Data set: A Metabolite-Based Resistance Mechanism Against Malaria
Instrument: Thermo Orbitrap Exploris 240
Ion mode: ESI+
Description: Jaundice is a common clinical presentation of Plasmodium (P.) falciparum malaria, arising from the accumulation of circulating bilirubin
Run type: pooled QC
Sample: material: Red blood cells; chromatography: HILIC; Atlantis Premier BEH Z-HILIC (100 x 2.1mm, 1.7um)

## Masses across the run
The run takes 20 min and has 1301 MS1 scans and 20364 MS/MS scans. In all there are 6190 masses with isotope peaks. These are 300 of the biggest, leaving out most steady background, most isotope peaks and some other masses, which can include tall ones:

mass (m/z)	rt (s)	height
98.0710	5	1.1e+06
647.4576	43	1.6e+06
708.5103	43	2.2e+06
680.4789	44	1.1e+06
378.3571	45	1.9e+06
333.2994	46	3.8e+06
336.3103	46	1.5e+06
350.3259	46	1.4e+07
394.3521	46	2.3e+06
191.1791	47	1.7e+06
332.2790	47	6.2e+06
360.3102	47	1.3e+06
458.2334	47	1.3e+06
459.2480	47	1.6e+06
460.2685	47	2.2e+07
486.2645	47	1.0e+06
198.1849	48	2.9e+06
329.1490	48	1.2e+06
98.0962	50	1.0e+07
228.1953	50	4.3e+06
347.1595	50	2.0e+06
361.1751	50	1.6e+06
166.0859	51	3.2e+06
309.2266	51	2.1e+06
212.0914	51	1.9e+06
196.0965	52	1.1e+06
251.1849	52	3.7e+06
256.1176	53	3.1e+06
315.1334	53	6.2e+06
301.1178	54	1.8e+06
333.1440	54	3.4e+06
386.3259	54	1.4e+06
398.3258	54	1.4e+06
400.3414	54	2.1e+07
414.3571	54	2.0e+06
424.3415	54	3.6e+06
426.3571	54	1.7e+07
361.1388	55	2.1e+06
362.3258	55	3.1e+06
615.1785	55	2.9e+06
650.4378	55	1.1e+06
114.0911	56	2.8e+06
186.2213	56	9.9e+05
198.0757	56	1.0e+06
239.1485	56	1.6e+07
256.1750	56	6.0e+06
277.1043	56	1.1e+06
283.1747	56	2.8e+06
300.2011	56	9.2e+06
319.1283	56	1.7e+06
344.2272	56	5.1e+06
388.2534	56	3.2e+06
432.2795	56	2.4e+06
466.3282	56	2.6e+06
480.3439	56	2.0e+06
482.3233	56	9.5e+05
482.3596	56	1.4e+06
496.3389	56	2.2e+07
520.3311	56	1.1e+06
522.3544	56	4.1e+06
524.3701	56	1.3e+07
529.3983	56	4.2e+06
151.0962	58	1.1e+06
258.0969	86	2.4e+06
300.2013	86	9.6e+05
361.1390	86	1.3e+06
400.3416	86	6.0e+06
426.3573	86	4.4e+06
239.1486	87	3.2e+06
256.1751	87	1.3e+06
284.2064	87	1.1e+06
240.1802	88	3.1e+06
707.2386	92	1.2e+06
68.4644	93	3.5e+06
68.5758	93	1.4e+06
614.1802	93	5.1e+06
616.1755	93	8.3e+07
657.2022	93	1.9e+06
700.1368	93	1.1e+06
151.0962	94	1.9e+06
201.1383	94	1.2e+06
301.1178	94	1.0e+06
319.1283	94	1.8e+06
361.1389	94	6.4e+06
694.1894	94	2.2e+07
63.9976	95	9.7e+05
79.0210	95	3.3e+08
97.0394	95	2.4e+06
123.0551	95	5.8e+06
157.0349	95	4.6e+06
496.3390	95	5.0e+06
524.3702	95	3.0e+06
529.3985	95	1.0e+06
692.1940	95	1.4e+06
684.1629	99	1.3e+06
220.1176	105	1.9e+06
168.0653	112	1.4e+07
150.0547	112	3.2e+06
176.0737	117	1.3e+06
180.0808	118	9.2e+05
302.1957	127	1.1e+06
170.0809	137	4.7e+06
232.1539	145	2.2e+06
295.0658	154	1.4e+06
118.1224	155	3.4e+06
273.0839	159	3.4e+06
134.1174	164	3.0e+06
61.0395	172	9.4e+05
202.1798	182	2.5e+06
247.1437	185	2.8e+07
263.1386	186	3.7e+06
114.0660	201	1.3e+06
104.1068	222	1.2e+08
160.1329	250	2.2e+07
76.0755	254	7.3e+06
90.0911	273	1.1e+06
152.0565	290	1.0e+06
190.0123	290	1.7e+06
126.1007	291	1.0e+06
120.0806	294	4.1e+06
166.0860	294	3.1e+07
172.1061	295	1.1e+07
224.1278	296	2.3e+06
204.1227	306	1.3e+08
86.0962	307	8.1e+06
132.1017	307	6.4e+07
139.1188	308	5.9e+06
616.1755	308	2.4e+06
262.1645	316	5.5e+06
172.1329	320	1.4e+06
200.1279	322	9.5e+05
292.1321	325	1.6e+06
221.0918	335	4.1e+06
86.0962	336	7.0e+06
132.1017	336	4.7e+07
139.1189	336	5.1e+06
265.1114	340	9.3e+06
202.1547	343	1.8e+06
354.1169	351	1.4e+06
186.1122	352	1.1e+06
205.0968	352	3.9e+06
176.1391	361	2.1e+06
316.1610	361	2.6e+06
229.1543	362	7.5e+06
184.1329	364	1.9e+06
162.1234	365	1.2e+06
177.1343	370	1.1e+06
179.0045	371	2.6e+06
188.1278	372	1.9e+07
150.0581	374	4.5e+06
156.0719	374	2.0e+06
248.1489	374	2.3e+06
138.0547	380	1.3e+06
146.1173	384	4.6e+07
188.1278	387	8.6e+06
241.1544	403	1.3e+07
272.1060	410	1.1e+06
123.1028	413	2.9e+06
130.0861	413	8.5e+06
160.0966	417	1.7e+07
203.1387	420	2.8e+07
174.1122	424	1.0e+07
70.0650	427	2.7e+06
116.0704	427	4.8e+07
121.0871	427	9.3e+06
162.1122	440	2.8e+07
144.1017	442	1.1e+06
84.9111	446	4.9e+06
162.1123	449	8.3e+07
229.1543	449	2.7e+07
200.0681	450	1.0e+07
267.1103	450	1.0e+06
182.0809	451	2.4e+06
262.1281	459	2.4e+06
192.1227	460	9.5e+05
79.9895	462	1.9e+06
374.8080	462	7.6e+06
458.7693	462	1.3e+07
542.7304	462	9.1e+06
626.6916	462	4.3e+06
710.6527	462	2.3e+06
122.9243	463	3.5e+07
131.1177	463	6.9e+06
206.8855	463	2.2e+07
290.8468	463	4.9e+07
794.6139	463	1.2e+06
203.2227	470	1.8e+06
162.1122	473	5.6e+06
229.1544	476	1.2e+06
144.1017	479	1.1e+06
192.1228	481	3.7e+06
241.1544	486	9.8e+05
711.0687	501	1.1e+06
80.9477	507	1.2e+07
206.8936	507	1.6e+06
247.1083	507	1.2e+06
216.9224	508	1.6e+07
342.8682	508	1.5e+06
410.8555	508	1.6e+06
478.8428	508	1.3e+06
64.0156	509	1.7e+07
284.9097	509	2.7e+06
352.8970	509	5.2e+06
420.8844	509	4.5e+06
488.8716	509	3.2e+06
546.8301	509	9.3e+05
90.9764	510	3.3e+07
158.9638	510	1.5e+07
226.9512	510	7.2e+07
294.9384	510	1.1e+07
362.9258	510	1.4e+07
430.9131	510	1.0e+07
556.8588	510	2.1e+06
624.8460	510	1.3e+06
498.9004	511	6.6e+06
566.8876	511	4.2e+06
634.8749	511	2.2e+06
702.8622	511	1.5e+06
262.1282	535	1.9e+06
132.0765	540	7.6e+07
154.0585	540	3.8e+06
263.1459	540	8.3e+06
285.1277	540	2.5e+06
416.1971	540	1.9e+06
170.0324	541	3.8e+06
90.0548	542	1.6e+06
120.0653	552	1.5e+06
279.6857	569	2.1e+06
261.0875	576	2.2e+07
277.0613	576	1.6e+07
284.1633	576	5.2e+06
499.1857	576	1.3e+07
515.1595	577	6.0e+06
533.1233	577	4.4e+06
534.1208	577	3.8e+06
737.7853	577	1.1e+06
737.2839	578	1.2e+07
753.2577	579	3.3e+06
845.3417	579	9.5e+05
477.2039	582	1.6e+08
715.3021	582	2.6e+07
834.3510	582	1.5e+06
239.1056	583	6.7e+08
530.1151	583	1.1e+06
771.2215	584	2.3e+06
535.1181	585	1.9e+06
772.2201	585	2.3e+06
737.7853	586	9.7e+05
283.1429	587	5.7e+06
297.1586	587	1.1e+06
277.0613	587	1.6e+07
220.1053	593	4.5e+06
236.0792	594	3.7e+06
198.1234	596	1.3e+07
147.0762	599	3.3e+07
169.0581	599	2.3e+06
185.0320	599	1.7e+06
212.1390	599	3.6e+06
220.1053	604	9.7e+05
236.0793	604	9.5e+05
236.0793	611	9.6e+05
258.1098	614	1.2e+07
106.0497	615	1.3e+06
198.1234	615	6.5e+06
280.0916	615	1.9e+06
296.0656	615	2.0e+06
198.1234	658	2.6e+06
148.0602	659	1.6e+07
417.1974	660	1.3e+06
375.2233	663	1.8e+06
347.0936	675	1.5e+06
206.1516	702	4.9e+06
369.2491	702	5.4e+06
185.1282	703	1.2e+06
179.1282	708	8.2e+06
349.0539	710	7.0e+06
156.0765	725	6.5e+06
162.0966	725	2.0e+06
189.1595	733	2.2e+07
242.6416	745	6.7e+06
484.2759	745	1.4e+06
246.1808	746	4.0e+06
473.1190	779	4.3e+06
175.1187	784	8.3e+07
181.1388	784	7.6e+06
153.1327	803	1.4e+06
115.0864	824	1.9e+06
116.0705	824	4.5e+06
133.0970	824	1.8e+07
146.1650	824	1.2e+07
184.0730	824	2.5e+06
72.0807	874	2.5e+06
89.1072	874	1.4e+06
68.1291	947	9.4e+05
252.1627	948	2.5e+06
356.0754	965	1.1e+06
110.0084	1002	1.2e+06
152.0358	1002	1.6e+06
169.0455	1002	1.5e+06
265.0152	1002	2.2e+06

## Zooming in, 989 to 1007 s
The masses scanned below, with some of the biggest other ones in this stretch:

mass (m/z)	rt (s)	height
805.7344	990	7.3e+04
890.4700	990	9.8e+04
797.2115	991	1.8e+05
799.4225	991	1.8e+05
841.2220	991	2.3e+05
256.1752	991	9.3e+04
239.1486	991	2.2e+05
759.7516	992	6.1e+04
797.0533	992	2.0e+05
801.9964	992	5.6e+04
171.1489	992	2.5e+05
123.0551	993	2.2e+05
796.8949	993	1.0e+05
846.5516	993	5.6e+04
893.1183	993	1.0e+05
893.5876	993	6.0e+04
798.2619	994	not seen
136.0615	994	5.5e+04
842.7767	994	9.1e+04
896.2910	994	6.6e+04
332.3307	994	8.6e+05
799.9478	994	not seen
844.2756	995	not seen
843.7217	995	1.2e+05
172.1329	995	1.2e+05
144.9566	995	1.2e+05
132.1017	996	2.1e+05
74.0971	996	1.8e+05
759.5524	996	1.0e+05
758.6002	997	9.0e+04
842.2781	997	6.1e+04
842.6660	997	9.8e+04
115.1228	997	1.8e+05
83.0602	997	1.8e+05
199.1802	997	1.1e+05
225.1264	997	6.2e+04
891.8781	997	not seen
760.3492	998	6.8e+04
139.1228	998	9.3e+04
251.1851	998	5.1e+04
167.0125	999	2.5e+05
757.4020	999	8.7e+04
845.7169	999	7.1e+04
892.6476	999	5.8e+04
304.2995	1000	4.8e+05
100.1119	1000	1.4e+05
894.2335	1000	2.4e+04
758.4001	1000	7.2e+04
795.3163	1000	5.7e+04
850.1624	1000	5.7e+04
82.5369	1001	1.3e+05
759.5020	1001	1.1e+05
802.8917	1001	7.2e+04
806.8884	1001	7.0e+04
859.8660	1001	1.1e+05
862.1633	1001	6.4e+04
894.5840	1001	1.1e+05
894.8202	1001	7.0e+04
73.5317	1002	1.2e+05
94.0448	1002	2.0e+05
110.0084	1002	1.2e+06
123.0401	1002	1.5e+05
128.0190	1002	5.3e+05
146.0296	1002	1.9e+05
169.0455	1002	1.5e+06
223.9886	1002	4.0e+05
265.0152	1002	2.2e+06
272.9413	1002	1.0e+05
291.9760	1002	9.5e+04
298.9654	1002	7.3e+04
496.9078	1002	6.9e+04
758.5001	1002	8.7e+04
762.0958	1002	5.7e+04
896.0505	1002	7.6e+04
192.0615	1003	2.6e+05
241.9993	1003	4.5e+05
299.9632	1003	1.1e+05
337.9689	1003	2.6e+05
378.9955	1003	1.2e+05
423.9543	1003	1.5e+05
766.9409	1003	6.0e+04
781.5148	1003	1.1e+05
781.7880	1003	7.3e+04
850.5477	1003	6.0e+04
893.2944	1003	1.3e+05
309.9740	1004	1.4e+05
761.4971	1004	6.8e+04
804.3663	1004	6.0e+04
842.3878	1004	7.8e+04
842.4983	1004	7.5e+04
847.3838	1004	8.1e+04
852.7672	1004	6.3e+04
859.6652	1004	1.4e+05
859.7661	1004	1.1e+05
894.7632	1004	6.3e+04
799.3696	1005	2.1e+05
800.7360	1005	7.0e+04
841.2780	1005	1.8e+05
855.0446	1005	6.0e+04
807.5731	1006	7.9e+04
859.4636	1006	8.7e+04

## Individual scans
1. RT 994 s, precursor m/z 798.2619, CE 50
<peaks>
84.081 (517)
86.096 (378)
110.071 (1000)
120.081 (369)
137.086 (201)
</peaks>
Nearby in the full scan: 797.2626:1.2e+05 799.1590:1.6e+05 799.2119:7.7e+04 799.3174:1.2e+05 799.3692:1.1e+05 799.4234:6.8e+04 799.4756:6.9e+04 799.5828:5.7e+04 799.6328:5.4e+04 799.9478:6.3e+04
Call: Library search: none. No confident formula.

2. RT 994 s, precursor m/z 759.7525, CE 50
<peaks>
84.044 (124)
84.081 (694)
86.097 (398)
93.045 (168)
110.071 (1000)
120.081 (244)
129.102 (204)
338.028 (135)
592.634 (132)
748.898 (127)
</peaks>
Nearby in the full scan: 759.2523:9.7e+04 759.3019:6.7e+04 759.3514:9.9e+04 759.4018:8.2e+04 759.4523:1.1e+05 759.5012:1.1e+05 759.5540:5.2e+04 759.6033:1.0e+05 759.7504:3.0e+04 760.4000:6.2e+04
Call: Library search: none. No confident formula. The spectrum may be mixed.

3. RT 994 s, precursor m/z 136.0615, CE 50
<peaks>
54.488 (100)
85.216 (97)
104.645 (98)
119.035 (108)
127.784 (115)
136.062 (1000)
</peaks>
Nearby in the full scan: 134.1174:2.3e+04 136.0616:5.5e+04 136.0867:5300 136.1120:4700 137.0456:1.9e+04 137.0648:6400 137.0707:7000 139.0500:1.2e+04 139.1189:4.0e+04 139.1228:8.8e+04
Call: Tentative composition C5H6N5+. Possibly formed in the source.

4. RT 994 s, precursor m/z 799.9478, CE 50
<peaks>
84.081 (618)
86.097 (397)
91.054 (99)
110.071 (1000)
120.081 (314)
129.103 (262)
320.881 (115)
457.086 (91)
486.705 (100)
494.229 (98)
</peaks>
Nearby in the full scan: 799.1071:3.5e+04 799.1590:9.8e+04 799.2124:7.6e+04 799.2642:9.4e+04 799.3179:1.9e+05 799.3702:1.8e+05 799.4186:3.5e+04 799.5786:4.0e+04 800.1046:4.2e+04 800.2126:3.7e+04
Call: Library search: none. No confident formula.

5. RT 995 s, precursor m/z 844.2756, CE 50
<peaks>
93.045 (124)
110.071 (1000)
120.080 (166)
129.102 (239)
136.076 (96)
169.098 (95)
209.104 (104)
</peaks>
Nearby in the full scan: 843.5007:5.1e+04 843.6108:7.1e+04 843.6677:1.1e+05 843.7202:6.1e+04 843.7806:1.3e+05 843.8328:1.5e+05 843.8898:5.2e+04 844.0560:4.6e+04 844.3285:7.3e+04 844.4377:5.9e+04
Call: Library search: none. No confident formula.

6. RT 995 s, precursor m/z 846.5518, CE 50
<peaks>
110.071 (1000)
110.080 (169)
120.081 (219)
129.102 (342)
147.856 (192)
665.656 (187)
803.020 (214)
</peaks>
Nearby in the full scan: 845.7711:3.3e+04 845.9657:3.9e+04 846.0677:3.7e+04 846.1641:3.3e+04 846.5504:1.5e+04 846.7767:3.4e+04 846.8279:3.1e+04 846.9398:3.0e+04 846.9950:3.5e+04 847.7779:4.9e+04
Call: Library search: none. No confident formula. The spectrum may be mixed.

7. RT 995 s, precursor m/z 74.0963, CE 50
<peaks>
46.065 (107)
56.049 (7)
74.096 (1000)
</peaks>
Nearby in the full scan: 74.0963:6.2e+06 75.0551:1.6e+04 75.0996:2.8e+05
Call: The ion is C4H12N+.
Peak assignments:
74.096: C4H12N+ precursor
46.065: C2H8N+ (C2H4 lost)

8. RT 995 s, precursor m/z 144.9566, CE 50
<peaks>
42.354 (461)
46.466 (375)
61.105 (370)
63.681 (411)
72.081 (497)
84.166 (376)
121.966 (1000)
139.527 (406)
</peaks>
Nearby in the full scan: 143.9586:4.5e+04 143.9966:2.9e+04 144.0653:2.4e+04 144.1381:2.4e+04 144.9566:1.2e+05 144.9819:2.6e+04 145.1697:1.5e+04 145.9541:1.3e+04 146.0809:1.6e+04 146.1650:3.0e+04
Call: Reads as inorganic or metal-containing ion. A better scan would help confirm this.

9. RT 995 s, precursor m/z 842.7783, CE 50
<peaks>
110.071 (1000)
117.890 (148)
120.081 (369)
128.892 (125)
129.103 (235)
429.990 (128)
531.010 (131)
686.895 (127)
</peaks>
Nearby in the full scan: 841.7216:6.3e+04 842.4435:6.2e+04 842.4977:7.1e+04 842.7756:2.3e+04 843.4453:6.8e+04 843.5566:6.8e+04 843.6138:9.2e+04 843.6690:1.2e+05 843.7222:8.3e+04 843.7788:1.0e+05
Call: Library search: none. No confident formula. The spectrum may be mixed.

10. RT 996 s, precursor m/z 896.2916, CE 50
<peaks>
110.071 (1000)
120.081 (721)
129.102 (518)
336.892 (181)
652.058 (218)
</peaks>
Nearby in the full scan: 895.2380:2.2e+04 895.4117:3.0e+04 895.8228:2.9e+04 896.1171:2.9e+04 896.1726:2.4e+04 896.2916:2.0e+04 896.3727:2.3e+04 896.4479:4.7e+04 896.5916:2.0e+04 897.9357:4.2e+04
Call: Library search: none. No confident formula. The spectrum may be mixed.

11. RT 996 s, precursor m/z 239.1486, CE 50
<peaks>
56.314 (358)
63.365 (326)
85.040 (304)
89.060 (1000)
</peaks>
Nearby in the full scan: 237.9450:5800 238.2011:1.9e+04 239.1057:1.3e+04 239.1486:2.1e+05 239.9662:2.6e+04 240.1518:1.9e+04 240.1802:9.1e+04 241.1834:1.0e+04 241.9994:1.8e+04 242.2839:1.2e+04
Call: The ion is C10H23O6+. A better scan would help confirm this.
Ranked candidates for C10H22O6 [M+H]+:
pentaethylene glycol, OCCOCCOCCOCCOCCO 0.41
none of these 0.59
Peak assignments:
89.060: C4H9O2+

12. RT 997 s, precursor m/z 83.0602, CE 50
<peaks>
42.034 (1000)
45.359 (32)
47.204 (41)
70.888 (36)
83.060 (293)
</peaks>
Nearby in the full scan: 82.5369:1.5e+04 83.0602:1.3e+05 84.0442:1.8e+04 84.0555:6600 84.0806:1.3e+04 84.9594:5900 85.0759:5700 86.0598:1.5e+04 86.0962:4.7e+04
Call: The ion is C4H7N2+. A better scan would help confirm this.
Peak assignments:
83.060: C4H7N2+ precursor
42.034: C2H4N+ (C2H3N lost)

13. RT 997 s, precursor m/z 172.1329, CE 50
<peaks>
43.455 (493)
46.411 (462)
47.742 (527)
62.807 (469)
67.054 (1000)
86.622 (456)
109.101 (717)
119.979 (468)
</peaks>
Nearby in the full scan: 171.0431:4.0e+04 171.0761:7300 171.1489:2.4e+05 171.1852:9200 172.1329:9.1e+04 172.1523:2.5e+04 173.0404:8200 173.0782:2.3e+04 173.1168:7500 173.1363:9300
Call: The ion is C9H18NO2+. Much of the strong signal is not assigned to this ion.

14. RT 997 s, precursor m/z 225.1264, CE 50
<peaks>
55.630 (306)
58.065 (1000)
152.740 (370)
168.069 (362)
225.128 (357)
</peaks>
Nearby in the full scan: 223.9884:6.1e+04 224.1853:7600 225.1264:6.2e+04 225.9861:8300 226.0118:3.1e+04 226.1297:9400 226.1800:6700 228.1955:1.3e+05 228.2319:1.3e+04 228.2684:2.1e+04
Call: The ion is C8H21N2O3S+.
Peak assignments:
225.128: C8H21N2O3S+ precursor
168.069: C5H14NO3S+ (C3H7N lost)
58.065: C3H8N+

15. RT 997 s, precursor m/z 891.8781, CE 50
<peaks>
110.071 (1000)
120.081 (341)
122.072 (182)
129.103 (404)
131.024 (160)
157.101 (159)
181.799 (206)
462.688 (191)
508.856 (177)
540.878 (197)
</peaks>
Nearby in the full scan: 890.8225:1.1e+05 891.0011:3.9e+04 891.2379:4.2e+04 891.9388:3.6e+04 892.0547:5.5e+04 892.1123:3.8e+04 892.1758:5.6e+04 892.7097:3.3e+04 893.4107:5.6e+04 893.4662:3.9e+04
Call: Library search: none. No confident formula.

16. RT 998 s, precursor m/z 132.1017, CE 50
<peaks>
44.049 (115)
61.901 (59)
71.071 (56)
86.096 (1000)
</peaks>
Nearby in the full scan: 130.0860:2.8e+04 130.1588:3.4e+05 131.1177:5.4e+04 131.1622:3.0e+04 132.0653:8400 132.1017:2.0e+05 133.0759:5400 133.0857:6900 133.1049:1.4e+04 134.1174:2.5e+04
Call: Likely formula C6H13NO2 ([M+H]+, ion C6H14NO2+).
Ranked candidates for C6H13NO2 [M+H]+:
N-Methylvaline, CNC(C(=O)O)C(C)C 0.10
Leucine, CC(C)CC(N)C(=O)O 0.05
none of these 0.85
Peak assignments:
86.096: C5H12N+ (CH2O2 lost)
44.049: C2H6N+ (C4H8O2 lost)

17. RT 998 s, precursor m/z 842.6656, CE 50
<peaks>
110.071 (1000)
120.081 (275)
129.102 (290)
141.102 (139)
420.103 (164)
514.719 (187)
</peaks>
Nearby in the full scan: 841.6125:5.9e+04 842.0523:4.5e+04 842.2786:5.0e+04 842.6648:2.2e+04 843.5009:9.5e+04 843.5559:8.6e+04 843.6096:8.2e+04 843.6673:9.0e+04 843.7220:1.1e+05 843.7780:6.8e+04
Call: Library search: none. No confident formula. The spectrum may be mixed.

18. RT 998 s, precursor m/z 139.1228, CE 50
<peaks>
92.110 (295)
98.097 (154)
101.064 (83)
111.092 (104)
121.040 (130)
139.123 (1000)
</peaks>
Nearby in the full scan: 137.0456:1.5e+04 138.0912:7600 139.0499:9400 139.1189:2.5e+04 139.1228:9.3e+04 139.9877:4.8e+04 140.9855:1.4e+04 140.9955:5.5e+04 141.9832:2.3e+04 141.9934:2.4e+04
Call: The ion is C8H15N2+.

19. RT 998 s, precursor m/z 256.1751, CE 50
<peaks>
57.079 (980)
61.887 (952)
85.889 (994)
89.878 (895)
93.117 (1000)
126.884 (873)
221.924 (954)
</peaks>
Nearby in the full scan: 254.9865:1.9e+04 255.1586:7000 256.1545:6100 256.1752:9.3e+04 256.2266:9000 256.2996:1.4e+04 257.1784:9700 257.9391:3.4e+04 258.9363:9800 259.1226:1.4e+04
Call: The ion is C10H26NO6+. This ion alone may not settle the call. Much of the strong signal is not assigned to this ion.

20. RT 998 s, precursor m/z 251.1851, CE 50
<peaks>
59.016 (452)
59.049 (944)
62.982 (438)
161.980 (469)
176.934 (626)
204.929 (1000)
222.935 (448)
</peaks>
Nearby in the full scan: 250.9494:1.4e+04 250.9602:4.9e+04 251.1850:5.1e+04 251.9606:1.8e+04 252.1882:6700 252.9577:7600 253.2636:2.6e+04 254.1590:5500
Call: Tentative composition C12H27O5+. A better scan would help confirm this. Much of the strong signal is not assigned to this ion. The spectrum may be mixed.

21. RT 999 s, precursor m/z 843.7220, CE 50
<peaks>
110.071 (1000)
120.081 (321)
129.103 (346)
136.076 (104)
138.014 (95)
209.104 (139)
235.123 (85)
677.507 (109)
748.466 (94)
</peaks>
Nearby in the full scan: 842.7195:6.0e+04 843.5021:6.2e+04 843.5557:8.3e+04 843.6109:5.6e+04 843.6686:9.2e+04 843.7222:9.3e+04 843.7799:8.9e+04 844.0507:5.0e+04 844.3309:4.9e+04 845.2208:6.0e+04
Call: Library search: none. No confident formula. The spectrum may be mixed.

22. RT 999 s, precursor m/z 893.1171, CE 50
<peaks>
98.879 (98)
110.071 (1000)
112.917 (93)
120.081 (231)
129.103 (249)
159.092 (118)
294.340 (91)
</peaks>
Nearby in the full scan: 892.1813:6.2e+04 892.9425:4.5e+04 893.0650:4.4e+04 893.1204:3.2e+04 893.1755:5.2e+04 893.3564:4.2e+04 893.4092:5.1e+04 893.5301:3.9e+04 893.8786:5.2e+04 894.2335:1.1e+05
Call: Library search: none. No confident formula. The spectrum may be mixed.

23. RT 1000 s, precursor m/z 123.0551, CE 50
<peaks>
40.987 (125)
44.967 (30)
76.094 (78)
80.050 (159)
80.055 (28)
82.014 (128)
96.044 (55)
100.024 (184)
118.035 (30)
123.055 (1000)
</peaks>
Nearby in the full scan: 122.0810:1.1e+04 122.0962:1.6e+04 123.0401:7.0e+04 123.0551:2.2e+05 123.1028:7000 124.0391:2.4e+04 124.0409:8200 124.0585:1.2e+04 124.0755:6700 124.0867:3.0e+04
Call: The ion is C6H7N2O+.

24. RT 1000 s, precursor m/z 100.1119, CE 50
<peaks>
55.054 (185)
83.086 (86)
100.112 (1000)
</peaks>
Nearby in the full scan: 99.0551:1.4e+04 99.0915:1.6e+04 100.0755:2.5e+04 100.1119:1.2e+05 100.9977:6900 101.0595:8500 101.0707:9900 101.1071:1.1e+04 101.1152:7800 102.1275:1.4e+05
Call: The ion is C6H14N+.
Peak assignments:
100.112: C6H14N+ precursor
83.086: C6H11+ (NH3 lost)
55.054: C4H7+ (C2H7N lost)

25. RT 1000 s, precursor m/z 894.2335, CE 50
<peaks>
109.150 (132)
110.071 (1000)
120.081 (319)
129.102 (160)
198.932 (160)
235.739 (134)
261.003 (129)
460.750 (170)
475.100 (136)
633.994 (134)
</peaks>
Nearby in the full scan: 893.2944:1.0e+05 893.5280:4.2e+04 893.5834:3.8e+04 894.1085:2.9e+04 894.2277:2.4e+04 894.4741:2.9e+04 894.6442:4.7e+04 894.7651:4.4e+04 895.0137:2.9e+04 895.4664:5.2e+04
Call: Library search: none. No confident formula. The spectrum may be mixed.

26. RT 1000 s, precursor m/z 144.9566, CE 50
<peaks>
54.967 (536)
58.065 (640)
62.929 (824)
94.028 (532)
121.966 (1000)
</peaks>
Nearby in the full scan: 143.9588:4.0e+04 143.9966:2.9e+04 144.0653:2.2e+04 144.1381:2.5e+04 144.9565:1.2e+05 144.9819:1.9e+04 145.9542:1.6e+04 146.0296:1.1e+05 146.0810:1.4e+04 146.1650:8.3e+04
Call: Reads as inorganic or metal-containing ion.

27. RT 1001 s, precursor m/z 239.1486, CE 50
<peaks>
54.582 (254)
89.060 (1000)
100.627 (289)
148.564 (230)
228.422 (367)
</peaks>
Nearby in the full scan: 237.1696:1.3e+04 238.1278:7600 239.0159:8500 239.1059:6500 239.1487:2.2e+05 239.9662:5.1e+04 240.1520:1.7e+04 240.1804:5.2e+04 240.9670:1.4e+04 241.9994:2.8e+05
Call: The ion is C10H23O6+. A better scan would help confirm this. Much of the strong signal is not assigned to this ion.

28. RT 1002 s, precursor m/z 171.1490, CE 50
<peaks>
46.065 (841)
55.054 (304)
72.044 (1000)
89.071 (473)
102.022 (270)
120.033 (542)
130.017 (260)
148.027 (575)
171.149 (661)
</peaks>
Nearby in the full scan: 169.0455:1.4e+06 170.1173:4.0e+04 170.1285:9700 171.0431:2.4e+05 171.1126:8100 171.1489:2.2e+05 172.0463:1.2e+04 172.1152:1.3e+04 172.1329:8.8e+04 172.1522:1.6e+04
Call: Likely 3-Cyclohexyl-1,1-dimethylurea, CN(C)C(=O)NC1CCCCC1 (C9H18N2O, [M+H]+). The spectrum may be mixed.
Ranked candidates for C9H18N2O [M+H]+:
3-Cyclohexyl-1,1-dimethylurea, CN(C)C(=O)NC1CCCCC1 0.86
none of these 0.14
Peak assignments:
171.149: C9H19N2O+ precursor
89.071: C3H9N2O+ (C6H10 lost)
72.044: C3H6NO+ (C6H13N lost)
55.054: C4H7+
46.065: C2H8N+

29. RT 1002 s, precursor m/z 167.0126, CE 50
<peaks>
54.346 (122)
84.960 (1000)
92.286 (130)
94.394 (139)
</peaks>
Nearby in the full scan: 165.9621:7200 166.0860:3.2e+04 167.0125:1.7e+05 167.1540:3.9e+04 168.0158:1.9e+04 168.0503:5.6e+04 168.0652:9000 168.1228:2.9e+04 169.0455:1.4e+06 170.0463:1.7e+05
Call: Probably not a sample metabolite as such: calcium adduct ion, CaC5H7N2O2+. A better scan would help confirm this.

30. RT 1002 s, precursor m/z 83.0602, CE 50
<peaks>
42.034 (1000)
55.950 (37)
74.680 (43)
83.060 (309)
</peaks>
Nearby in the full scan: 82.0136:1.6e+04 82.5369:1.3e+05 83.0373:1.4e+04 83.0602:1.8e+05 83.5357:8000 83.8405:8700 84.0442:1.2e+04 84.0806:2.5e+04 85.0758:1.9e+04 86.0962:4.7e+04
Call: The ion is C4H7N2+. A better scan would help confirm this.
Peak assignments:
83.060: C4H7N2+ precursor
42.034: C2H4N+ (C2H3N lost)

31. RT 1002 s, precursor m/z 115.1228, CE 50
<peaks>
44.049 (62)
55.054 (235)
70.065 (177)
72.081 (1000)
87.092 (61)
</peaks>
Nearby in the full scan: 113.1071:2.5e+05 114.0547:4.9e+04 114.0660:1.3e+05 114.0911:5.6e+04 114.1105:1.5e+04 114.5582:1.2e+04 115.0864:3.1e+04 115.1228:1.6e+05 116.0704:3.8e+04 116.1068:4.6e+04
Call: Likely formula C6H14N2 ([M+H]+, ion C6H15N2+).
Ranked candidates for C6H14N2 [M+H]+:
2,4,5-trimethylimidazolidine, CC1NC(C)C(C)N1 0.05
2-methyl-1,3-diazepane, CC1NCCCCN1 0.04
N'-ethenylbutane-1,4-diamine, C=CNCCCCN 0.04
2-(aziridin-1-yl)-2-methylpropan-1-amine, CC(C)(CN)N1CC1 0.03
none of these 0.84
Peak assignments:
87.092: C4H11N2+ (C2H4 lost)
72.081: C4H10N+ (C2H5N lost)
70.065: C4H8N+ (C2H7N lost)
55.054: C4H7+ (C2H8N2 lost)
44.049: C2H6N+ (C4H9N lost)

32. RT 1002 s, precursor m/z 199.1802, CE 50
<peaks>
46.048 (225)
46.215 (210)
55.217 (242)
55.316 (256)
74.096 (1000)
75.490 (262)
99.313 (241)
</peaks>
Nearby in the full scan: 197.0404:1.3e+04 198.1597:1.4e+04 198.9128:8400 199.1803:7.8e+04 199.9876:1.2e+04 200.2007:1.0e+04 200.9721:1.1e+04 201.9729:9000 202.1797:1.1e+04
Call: The ion is C11H23N2O+. A better scan would help confirm this. Much of the strong signal is not assigned to this ion.

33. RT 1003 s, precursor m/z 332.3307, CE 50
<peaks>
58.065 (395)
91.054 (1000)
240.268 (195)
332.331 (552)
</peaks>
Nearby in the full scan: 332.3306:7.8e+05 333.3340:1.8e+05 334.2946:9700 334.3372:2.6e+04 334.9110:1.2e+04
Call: The ion is C23H42N+.
Peak assignments:
332.331: C23H42N+ precursor
240.268: C16H34N+ (C7H8 lost)
91.054: C7H7+
58.065: C3H8N+

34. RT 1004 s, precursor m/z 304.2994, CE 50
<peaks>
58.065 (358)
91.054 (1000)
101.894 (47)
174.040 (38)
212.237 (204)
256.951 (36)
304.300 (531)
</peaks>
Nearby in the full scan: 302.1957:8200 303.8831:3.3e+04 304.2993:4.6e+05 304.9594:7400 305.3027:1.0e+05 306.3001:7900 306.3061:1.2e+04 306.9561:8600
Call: The ion is C21H38N+.
Peak assignments:
304.300: C21H38N+ precursor
212.237: C14H30N+ (C7H8 lost)
91.054: C7H7+
58.065: C3H8N+

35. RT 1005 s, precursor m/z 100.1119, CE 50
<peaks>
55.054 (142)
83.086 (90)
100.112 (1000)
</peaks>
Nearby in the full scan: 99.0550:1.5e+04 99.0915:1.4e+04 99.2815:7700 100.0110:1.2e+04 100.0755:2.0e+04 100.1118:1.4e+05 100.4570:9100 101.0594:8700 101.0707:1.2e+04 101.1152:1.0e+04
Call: The ion is C6H14N+.
Peak assignments:
100.112: C6H14N+ precursor
83.086: C6H11+ (NH3 lost)
55.054: C4H7+ (C2H7N lost)

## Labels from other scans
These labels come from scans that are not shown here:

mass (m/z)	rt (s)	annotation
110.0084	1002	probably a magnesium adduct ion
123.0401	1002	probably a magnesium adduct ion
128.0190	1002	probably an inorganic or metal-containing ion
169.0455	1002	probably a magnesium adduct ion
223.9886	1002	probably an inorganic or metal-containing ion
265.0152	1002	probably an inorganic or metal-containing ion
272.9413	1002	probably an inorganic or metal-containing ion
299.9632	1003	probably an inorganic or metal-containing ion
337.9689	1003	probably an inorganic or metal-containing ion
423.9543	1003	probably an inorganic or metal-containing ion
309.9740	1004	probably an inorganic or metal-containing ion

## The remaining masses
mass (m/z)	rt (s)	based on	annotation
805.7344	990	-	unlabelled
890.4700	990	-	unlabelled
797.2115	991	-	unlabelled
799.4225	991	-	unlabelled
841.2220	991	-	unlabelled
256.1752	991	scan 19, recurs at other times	probably C10H26NO6+ (the spectrum may be mixed) (perhaps background, or a peak's tail)
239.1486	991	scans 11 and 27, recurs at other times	probably C10H23O6+ (perhaps background, or a peak's tail)
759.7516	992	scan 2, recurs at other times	unlabelled (perhaps background, or a peak's tail)
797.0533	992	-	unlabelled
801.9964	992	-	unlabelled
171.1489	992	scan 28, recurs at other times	likely 3-Cyclohexyl-1,1-dimethylurea, C9H18N2O [M+H]+ (the spectrum may be mixed) (perhaps background, or a peak's tail)
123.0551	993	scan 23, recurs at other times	probably C6H7N2O+ (perhaps background, or a peak's tail)
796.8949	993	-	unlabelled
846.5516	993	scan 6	unlabelled
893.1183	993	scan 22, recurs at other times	unlabelled (perhaps background, or a peak's tail)
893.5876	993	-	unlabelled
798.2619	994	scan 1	unlabelled
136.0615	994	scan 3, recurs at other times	tentatively C5H6N5+ (perhaps background, or a peak's tail)
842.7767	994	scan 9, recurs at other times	unlabelled (perhaps background, or a peak's tail)
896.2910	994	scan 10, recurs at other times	unlabelled (perhaps background, or a peak's tail)
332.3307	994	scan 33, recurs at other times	C23H42N+ (perhaps background, or a peak's tail)
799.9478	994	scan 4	unlabelled
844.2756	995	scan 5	unlabelled
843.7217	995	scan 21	unlabelled
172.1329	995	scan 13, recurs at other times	probably C9H18NO2+ (the spectrum may be mixed) (perhaps background, or a peak's tail)
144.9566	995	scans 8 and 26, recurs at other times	probably an inorganic or metal-containing ion (perhaps background, or a peak's tail)
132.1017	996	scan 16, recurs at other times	probably C6H13NO2 [M+H]+ (perhaps background, or a peak's tail)
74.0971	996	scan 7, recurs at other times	C4H12N+ (perhaps background, or a peak's tail)
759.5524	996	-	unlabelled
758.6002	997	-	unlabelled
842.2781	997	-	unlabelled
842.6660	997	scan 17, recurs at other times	unlabelled (perhaps background, or a peak's tail)
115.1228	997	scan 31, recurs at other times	probably C6H14N2 [M+H]+ (perhaps background, or a peak's tail)
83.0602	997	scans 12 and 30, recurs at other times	probably C4H7N2+ (perhaps background, or a peak's tail)
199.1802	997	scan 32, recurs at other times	probably C11H23N2O+ (the spectrum may be mixed) (perhaps background, or a peak's tail)
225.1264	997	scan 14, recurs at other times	C8H21N2O3S+ (perhaps background, or a peak's tail)
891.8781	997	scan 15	unlabelled
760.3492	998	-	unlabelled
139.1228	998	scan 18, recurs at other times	probably C8H15N2+ (perhaps background, or a peak's tail)
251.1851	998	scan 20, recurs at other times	tentatively C12H27O5+ (the spectrum may be mixed) (perhaps background, or a peak's tail)
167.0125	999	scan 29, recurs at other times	probably a calcium adduct ion (perhaps background, or a peak's tail)
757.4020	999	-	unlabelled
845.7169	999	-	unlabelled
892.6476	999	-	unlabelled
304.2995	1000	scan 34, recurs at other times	C21H38N+ (perhaps background, or a peak's tail)
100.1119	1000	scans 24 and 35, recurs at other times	C6H14N+ (perhaps background, or a peak's tail)
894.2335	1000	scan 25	unlabelled
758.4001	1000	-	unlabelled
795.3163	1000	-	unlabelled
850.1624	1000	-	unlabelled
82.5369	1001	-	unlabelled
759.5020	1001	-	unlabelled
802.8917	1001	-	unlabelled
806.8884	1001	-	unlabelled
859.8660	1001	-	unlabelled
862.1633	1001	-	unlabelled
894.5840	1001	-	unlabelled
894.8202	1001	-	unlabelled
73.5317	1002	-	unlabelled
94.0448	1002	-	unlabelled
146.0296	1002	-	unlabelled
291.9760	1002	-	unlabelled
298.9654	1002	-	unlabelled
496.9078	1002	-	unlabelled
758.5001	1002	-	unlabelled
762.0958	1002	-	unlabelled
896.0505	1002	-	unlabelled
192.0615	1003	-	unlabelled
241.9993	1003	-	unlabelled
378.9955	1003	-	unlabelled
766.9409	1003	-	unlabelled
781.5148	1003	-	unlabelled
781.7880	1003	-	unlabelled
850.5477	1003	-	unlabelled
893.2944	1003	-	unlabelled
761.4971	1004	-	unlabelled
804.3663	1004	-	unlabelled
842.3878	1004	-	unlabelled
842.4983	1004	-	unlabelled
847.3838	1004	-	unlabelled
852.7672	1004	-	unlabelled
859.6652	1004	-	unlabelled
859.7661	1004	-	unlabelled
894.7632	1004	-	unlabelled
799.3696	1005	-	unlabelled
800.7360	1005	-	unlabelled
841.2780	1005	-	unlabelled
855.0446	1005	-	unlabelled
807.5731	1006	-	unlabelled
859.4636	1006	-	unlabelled